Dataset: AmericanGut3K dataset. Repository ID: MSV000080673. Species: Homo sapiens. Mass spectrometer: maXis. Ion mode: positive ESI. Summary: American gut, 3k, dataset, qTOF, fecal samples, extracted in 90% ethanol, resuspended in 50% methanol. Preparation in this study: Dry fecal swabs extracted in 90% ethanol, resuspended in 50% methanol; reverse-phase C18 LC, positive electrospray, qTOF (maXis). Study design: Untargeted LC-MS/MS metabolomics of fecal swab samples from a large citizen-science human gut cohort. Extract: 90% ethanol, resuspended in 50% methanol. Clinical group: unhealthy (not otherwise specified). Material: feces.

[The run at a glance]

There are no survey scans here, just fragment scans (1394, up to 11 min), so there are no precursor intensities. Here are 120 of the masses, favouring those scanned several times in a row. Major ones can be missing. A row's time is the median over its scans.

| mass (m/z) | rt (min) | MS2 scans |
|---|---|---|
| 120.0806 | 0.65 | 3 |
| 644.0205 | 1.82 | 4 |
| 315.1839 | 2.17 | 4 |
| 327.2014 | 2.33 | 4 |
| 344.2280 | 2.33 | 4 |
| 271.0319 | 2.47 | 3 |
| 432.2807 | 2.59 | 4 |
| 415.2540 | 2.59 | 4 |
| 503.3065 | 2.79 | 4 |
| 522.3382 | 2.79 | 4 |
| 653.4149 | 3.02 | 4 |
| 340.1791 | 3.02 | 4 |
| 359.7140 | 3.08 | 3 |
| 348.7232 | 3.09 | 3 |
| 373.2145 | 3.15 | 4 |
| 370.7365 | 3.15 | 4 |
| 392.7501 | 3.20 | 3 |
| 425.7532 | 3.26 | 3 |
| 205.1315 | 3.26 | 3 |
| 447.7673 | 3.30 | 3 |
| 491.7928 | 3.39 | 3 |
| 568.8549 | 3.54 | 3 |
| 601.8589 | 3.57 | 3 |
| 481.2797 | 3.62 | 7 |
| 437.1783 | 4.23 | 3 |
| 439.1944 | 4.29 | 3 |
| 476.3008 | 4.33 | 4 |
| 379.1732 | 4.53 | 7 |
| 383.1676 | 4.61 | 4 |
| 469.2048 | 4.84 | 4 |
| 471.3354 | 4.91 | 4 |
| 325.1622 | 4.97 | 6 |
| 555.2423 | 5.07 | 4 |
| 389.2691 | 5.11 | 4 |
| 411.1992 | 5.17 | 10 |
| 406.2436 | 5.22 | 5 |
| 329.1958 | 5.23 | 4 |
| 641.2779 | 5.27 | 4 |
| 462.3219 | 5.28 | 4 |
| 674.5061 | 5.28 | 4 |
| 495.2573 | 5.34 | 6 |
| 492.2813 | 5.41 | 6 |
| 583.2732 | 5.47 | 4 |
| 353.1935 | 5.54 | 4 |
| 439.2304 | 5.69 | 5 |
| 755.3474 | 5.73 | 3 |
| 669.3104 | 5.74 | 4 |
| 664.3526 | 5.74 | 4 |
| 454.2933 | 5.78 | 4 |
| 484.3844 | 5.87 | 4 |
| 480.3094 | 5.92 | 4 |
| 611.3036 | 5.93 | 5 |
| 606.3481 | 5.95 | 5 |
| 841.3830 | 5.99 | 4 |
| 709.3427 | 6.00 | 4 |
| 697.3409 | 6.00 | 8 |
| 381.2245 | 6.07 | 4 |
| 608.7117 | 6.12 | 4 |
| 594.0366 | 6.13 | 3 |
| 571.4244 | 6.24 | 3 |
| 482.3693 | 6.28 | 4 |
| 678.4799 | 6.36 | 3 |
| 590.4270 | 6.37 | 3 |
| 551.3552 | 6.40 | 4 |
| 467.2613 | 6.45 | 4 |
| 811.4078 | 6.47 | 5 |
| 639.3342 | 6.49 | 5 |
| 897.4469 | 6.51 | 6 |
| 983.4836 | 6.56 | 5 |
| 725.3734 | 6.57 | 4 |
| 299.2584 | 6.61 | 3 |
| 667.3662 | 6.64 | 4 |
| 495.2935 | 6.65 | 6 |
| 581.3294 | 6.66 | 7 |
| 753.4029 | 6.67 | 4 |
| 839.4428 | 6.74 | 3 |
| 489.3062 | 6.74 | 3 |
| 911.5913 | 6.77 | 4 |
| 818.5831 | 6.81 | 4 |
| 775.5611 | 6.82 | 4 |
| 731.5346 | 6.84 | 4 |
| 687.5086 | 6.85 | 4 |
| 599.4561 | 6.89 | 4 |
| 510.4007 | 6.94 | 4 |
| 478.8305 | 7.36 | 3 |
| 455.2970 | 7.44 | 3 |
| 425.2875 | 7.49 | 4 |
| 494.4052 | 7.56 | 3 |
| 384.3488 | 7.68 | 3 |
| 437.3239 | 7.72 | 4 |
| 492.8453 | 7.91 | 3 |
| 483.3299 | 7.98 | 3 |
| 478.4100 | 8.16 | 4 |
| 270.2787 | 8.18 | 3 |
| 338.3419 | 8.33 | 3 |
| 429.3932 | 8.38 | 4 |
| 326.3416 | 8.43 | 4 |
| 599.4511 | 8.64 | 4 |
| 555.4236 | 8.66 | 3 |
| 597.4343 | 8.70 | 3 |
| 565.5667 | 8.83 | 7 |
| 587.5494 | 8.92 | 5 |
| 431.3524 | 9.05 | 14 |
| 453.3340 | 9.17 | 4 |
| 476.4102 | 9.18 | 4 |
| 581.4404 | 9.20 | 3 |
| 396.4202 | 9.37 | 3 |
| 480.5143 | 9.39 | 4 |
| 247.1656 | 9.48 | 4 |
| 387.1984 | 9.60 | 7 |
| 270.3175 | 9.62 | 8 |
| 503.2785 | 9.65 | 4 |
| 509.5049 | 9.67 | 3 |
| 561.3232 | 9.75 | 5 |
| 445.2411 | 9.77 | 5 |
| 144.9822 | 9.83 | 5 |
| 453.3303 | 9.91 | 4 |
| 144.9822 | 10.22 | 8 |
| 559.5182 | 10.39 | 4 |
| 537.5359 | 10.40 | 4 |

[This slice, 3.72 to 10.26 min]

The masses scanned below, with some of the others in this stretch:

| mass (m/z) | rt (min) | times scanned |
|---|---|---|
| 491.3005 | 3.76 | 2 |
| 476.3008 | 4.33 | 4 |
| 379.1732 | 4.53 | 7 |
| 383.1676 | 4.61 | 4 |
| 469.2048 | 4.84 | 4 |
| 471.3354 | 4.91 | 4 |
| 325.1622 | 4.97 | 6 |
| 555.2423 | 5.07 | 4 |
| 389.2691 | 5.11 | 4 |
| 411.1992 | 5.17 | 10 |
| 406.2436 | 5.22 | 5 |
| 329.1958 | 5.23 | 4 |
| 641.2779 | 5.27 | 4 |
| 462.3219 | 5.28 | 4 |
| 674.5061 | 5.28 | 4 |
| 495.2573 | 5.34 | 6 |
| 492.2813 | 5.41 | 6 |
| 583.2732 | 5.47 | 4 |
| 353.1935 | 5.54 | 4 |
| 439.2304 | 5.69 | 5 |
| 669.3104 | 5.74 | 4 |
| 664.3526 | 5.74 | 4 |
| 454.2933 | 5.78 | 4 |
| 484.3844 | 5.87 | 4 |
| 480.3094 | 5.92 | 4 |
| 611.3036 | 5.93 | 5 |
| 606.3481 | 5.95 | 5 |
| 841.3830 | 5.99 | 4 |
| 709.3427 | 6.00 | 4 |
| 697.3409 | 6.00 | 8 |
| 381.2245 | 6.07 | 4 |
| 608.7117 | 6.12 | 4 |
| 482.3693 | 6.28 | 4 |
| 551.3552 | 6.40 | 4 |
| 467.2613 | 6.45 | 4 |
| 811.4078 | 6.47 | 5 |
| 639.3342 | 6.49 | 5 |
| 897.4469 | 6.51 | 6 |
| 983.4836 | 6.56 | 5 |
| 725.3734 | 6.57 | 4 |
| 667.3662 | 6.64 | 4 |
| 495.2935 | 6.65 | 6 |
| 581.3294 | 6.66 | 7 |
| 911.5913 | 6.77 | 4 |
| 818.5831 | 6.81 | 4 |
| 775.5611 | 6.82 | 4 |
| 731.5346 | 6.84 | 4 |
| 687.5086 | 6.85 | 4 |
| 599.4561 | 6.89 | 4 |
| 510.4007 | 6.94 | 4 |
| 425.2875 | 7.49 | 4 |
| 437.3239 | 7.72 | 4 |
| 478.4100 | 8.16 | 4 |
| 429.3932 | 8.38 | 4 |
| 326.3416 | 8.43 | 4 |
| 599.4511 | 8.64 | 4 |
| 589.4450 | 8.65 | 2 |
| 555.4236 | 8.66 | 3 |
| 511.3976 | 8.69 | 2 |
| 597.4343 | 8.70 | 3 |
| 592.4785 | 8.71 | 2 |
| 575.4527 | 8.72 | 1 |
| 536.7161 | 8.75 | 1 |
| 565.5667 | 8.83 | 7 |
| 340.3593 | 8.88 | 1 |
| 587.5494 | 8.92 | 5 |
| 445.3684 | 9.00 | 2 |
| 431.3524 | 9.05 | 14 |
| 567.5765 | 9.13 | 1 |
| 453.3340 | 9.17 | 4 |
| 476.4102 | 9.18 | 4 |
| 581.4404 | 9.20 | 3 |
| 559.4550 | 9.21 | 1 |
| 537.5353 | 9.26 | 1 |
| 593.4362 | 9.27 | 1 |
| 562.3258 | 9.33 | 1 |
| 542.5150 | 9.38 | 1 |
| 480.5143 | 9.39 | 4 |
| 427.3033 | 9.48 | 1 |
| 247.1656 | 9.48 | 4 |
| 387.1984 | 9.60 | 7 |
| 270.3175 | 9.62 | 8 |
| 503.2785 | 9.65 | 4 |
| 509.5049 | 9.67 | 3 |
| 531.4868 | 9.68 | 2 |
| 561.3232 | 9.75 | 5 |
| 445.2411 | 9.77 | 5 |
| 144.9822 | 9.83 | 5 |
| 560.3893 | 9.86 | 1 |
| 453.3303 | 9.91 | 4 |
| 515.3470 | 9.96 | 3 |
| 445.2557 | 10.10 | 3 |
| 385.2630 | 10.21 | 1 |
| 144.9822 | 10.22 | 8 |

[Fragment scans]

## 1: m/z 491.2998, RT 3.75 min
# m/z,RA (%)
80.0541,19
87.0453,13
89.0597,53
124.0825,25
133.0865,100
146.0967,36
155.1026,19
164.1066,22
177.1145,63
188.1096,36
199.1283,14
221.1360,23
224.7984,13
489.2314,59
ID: Tentative composition C28H43O7+. A better scan would help confirm this. Some main peaks are unassigned, so the spectrum may be mixed.

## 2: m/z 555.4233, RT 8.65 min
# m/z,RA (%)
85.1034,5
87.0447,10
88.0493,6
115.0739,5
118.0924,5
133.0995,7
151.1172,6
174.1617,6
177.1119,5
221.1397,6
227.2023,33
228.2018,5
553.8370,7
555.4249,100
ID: The ion is C30H60NaO7+. A better scan would help confirm this.

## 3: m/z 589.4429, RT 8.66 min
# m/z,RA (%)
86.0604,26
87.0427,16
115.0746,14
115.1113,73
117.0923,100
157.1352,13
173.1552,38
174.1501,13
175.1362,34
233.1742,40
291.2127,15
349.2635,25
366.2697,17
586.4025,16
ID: Tentative composition C36H61O6+. A better scan would help confirm this.

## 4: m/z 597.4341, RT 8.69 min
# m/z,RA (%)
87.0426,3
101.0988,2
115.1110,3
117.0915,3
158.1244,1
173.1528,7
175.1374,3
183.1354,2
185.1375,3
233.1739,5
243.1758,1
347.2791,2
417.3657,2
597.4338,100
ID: Tentative composition C32H62NaO8+. Another ion of the same compound would help confirm this.

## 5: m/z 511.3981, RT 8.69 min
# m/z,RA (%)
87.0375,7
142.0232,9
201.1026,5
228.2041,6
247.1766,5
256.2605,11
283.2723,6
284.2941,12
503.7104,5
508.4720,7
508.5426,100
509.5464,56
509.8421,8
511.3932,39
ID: Tentative composition C28H56NaO6+. A better scan would help confirm this. Some main peaks are unassigned, so the spectrum may be mixed.

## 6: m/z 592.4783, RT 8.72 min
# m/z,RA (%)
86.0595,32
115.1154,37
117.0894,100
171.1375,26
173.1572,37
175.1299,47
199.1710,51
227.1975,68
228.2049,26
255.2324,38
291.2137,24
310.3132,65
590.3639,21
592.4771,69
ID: Tentative composition C32H66NO8+. A better scan would help confirm this. Some main peaks are unassigned, so the spectrum may be mixed.

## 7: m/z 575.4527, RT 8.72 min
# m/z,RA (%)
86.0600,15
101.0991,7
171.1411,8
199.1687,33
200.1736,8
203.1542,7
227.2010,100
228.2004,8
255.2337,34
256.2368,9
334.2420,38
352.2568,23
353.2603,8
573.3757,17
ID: Tentative composition C32H63O8+. A better scan would help confirm this.
Peak assignments: 199.1687 C12H23O2+; 227.2010 C14H27O2+

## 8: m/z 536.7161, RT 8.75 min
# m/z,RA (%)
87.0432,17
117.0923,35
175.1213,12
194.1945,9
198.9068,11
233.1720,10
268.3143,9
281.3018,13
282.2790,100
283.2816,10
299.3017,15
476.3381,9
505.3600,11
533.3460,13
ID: Fragments with one fitting formula: 87.0432 C4H7O2+. Formula: undetermined. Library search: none.

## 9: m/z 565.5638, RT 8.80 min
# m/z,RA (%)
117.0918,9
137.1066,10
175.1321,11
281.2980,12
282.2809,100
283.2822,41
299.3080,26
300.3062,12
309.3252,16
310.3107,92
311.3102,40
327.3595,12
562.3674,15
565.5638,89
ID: The ion is C36H73N2O2+. A better scan would help confirm this.

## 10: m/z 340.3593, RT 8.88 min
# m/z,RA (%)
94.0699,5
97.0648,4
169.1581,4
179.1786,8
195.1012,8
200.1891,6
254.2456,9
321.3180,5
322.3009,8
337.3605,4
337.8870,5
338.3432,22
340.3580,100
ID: Tentative composition C22H46NO+. A better scan would help confirm this.

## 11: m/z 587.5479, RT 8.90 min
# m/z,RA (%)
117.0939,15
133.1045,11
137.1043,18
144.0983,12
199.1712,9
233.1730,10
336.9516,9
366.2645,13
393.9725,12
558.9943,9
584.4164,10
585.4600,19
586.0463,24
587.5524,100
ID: Formula: undetermined. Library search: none.

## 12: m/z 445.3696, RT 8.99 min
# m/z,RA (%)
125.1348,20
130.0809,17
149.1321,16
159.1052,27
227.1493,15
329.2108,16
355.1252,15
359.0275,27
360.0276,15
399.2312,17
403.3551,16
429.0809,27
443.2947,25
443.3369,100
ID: Tentative composition C29H49O3+. A better scan would help confirm this. Some main peaks are unassigned, so the spectrum may be mixed.

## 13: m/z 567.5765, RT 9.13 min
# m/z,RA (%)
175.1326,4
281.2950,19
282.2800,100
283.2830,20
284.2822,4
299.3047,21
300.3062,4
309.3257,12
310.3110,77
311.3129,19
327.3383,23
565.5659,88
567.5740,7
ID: Tentatively N-[2-(hexadecanoylamino)ethyl]octadecanamide, CCCCCCCCCCCCCCCCCC(=O)NCCNC(=O)CCCCCCCCCCCCCCC or a related isomer (C36H72N2O2, [M+H]+). The selected precursor is its M+2 isotope peak.

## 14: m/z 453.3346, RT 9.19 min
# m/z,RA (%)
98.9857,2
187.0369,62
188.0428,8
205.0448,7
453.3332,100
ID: Tentative composition C28H46NaO3+.
Peak assignments: 187.0369 C9H8NaO3+; 453.3332 precursor
Possible structures for C28H46O3 [M+Na]+ (probability): 0.11 Cc1c(O)cc2c(c1C=O)OC(C)(CCCC(C)CCCC(C)CCCC(C)C)CC2; 0.10 Cc1cc(O)c(C=O)c2c1OC(C)(CCCC(C)CCCC(C)CCCC(C)C)CC2; 0.06 CC(=O)c1c(O)ccc2c1OC(C)(CCCC(C)CCCC(C)CCCC(C)C)CC2; 0.04 CC(=O)c1cc2c(cc1O)OC(C)(CCCC(C)CCCC(C)CCCC(C)C)CC2; 0.69 not listed

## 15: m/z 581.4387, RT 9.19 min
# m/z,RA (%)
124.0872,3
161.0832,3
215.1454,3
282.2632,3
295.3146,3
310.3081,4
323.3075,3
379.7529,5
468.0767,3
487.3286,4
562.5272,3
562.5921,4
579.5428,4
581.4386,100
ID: Tentative composition C32H62NaO7+. A better scan would help confirm this.

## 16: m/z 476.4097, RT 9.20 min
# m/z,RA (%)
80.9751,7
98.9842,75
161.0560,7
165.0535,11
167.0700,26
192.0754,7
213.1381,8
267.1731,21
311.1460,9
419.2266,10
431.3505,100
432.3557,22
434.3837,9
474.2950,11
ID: Tentative composition C30H54NO3+.

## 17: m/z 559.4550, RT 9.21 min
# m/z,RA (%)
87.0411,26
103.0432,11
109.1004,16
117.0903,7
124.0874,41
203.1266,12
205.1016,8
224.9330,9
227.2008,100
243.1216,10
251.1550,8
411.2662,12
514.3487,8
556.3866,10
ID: Tentative composition C32H63O7+.
Peak assignments: 109.1004 C8H13+; 117.0903 C6H13O2+; 203.1266 C10H19O4+; 227.2008 C14H27O2+; 243.1216 C12H19O5+
Possible structures for C32H62O7 [M+H]+ (probability): 0.15 CCCCCCCCCCCC(=O)OCCOCCOCCOCCOC(=O)CCCCCCCCCCC; 0.85 not listed

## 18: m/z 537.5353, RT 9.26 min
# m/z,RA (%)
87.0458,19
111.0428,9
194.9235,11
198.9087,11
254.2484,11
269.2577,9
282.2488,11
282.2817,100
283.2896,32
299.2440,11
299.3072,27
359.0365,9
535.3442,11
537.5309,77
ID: Tentative composition C34H69N2O2+.

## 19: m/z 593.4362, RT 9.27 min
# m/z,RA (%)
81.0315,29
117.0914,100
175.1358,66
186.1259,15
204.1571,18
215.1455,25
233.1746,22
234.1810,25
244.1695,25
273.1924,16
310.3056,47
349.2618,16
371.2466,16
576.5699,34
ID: Tentative composition C30H61N2O9+. A better scan would help confirm this.

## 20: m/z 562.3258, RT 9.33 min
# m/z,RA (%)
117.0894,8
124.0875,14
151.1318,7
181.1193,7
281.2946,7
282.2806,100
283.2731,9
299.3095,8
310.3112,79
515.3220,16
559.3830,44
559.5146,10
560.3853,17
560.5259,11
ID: Formula: undetermined. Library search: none.

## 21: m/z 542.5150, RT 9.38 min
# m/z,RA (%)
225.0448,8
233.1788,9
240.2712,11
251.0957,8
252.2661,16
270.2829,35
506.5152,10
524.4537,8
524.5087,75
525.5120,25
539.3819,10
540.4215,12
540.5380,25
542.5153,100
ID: The ion is C33H68NO4+.

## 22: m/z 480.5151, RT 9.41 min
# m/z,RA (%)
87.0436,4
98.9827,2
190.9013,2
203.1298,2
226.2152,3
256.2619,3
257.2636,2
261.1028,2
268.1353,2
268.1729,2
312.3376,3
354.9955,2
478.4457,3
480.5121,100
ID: Tentative composition C32H66NO+. A better scan would help confirm this.

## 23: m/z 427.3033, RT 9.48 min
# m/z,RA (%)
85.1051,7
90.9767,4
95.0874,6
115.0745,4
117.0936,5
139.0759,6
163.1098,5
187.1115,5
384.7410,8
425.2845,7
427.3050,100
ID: Tentative composition C22H44NaO6+. A better scan would help confirm this.

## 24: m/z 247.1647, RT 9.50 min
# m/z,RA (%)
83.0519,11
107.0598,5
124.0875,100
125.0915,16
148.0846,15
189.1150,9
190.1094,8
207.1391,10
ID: Tentative composition C12H19N6+. A better scan would help confirm this.
Peak assignments: 107.0598 C6H7N2+; 124.0875 C6H10N3+; 190.1094 C9H12N5+ (C3H7N lost)

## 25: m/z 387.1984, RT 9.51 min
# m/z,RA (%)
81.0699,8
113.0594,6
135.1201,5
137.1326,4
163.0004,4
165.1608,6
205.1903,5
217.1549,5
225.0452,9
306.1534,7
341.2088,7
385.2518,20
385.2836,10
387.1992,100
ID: Fragments with one fitting formula: 137.1326 C10H17+, 81.0699 C6H9+. Formula: undetermined. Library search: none.

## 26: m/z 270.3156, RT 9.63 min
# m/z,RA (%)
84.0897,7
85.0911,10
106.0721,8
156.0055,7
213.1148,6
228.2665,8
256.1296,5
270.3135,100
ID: The ion is C18H40N+.

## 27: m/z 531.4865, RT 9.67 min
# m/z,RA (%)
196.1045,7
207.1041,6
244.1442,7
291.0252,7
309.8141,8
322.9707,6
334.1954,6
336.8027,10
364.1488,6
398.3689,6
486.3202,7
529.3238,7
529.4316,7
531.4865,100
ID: The ion is C32H64N2NaO2+. Another ion of the same compound would help confirm this.

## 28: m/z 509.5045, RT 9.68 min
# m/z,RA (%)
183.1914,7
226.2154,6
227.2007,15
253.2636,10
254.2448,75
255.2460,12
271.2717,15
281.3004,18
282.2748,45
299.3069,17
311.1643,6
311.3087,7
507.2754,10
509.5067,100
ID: The ion is C32H65N2O2+. A better scan would help confirm this. Some main peaks are unassigned, so the spectrum may be mixed.

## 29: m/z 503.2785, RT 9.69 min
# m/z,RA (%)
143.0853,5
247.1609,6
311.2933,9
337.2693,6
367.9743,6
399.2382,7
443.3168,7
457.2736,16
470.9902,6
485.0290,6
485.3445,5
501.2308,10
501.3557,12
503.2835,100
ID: Neutral losses: CH2O2 to 457.2736. Fragments with one fitting formula: 143.0853 C11H11+. Formula: undetermined. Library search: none.

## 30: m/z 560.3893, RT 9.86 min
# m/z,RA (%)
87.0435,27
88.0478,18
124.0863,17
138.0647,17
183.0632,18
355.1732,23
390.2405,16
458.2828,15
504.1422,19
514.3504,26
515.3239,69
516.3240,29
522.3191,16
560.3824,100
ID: Fragments with one fitting formula: 124.0863 C6H10N3+, 87.0435 C4H7O2+. Formula: undetermined. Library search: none.

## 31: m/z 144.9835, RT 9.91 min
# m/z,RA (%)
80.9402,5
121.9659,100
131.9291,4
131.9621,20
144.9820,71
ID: Reads as inorganic or metal-containing ion.

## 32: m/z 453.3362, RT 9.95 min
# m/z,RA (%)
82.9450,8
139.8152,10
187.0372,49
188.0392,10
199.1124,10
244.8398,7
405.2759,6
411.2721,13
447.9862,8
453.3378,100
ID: The ion is C30H45O3+.

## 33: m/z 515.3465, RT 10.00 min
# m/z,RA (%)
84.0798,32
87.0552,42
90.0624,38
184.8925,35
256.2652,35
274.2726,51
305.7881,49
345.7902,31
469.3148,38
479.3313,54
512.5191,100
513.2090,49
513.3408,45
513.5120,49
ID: Fragments with one fitting formula: 87.0552 C3H7N2O+, 84.0798 C5H10N+. Formula: undetermined. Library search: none.

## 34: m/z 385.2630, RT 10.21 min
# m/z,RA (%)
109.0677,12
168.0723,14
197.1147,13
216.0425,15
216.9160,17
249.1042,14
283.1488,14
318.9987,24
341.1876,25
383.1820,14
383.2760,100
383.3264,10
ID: Tentative composition C27H33N2+. A better scan would help confirm this. Some main peaks are unassigned, so the spectrum may be mixed.

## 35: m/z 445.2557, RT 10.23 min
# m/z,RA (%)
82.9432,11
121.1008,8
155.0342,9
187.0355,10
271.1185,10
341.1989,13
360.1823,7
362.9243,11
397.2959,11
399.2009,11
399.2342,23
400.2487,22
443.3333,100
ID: Tentative composition C24H38NaO6+. A better scan would help confirm this.

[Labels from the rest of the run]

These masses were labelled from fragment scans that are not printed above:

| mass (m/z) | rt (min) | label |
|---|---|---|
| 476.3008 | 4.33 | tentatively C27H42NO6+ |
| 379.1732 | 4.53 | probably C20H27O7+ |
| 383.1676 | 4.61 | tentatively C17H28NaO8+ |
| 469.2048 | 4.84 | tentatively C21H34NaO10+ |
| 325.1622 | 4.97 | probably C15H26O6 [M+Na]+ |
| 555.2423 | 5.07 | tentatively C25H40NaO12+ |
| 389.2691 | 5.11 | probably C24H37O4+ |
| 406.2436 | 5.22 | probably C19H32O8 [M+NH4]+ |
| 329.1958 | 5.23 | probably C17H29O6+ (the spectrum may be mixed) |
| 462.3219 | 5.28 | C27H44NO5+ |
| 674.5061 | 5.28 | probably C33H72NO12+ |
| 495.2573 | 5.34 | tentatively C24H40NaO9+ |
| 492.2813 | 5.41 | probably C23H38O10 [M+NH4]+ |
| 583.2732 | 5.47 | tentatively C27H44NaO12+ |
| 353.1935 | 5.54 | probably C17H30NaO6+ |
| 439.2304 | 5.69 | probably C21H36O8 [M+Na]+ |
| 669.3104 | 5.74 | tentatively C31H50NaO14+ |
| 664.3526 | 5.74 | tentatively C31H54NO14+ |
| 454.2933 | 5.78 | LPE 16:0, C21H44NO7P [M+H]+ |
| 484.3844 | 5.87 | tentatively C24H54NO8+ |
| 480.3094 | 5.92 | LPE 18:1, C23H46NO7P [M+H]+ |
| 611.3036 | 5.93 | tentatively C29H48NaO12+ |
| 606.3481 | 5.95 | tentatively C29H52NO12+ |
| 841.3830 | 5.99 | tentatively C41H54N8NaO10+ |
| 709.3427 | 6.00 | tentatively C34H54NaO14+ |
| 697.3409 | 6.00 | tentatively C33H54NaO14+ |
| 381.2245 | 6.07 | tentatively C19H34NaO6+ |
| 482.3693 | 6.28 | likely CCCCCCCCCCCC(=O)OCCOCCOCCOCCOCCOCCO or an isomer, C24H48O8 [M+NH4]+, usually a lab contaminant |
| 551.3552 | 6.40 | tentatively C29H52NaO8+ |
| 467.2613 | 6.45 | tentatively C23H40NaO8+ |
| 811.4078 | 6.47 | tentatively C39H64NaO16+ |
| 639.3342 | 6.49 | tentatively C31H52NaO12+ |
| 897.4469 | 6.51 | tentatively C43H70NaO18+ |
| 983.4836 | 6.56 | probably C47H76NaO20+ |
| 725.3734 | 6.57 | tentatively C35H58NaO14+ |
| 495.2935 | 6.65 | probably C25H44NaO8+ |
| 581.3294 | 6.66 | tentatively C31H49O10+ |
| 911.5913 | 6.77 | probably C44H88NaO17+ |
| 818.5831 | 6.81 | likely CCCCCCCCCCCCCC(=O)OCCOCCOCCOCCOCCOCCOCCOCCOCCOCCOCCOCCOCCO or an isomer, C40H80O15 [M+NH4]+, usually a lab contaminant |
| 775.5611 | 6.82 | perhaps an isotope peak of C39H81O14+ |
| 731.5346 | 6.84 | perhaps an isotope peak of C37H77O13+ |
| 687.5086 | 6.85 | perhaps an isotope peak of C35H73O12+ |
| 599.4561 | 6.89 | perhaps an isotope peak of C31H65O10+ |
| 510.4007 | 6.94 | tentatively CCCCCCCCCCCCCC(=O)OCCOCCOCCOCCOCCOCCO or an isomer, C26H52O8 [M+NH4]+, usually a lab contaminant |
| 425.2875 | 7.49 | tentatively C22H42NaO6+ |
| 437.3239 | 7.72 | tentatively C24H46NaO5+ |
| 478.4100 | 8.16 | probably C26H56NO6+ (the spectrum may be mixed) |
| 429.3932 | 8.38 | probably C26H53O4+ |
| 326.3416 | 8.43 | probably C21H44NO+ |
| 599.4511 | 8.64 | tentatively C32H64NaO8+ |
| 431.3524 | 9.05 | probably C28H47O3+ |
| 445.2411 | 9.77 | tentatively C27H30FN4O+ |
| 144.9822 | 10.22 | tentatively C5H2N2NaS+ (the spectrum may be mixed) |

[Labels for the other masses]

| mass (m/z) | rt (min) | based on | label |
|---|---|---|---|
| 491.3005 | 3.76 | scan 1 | tentatively C28H43O7+ (the spectrum may be mixed) |
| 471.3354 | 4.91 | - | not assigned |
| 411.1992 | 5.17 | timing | probably [M+Na]+ of the molecule that gives 406.2436 (C19H32O8) |
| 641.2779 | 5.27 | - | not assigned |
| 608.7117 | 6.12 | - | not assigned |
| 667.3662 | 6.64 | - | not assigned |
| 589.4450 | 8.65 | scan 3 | tentatively C36H61O6+ |
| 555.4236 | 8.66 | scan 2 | probably C30H60NaO7+ |
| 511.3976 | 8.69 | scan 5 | tentatively C28H56NaO6+ (the spectrum may be mixed) |
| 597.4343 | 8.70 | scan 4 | tentatively C32H62NaO8+ |
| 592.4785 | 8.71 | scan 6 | tentatively C32H66NO8+ (the spectrum may be mixed) |
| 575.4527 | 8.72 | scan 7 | tentatively C32H63O8+ |
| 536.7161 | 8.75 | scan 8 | not assigned |
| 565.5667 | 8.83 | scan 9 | probably C36H73N2O2+ |
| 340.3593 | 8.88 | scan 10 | tentatively C22H46NO+ |
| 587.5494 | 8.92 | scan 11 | not assigned |
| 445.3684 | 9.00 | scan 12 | tentatively C29H49O3+ (the spectrum may be mixed) |
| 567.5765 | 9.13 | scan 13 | perhaps an isotope peak of C36H73N2O2+ |
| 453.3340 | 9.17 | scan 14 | tentatively C28H46NaO3+ |
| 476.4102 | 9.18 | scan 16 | tentatively C30H54NO3+ |
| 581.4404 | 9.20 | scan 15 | tentatively C32H62NaO7+ |
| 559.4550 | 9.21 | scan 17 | tentatively C32H63O7+ |
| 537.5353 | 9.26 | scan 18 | tentatively C34H69N2O2+ |
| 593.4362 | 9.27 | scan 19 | tentatively C30H61N2O9+ |
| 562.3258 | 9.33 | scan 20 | not assigned |
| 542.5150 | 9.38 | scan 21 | probably C33H68NO4+ |
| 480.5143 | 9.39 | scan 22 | tentatively C32H66NO+ |
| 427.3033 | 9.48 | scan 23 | tentatively C22H44NaO6+ |
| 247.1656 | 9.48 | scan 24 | tentatively C12H19N6+ |
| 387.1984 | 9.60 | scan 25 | not assigned |
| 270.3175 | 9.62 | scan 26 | probably C18H40N+ |
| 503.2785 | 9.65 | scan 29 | not assigned |
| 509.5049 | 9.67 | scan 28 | probably C32H65N2O2+ (the spectrum may be mixed) |
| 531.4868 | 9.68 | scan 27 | probably C32H64N2NaO2+ |
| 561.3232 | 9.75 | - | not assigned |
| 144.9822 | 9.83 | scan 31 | probably an inorganic or metal-containing ion |
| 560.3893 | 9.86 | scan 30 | not assigned |
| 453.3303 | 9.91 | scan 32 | probably C30H45O3+ |
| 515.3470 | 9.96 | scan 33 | not assigned |
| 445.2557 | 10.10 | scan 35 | tentatively C24H38NaO6+ |
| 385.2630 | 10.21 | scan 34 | tentatively C27H33N2+ (the spectrum may be mixed) |

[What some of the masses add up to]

- At 5.22 min, 2 masses probably come from one molecule, C19H32O8: 406.2436 [M+NH4]+ and 411.1992 [M+Na]+.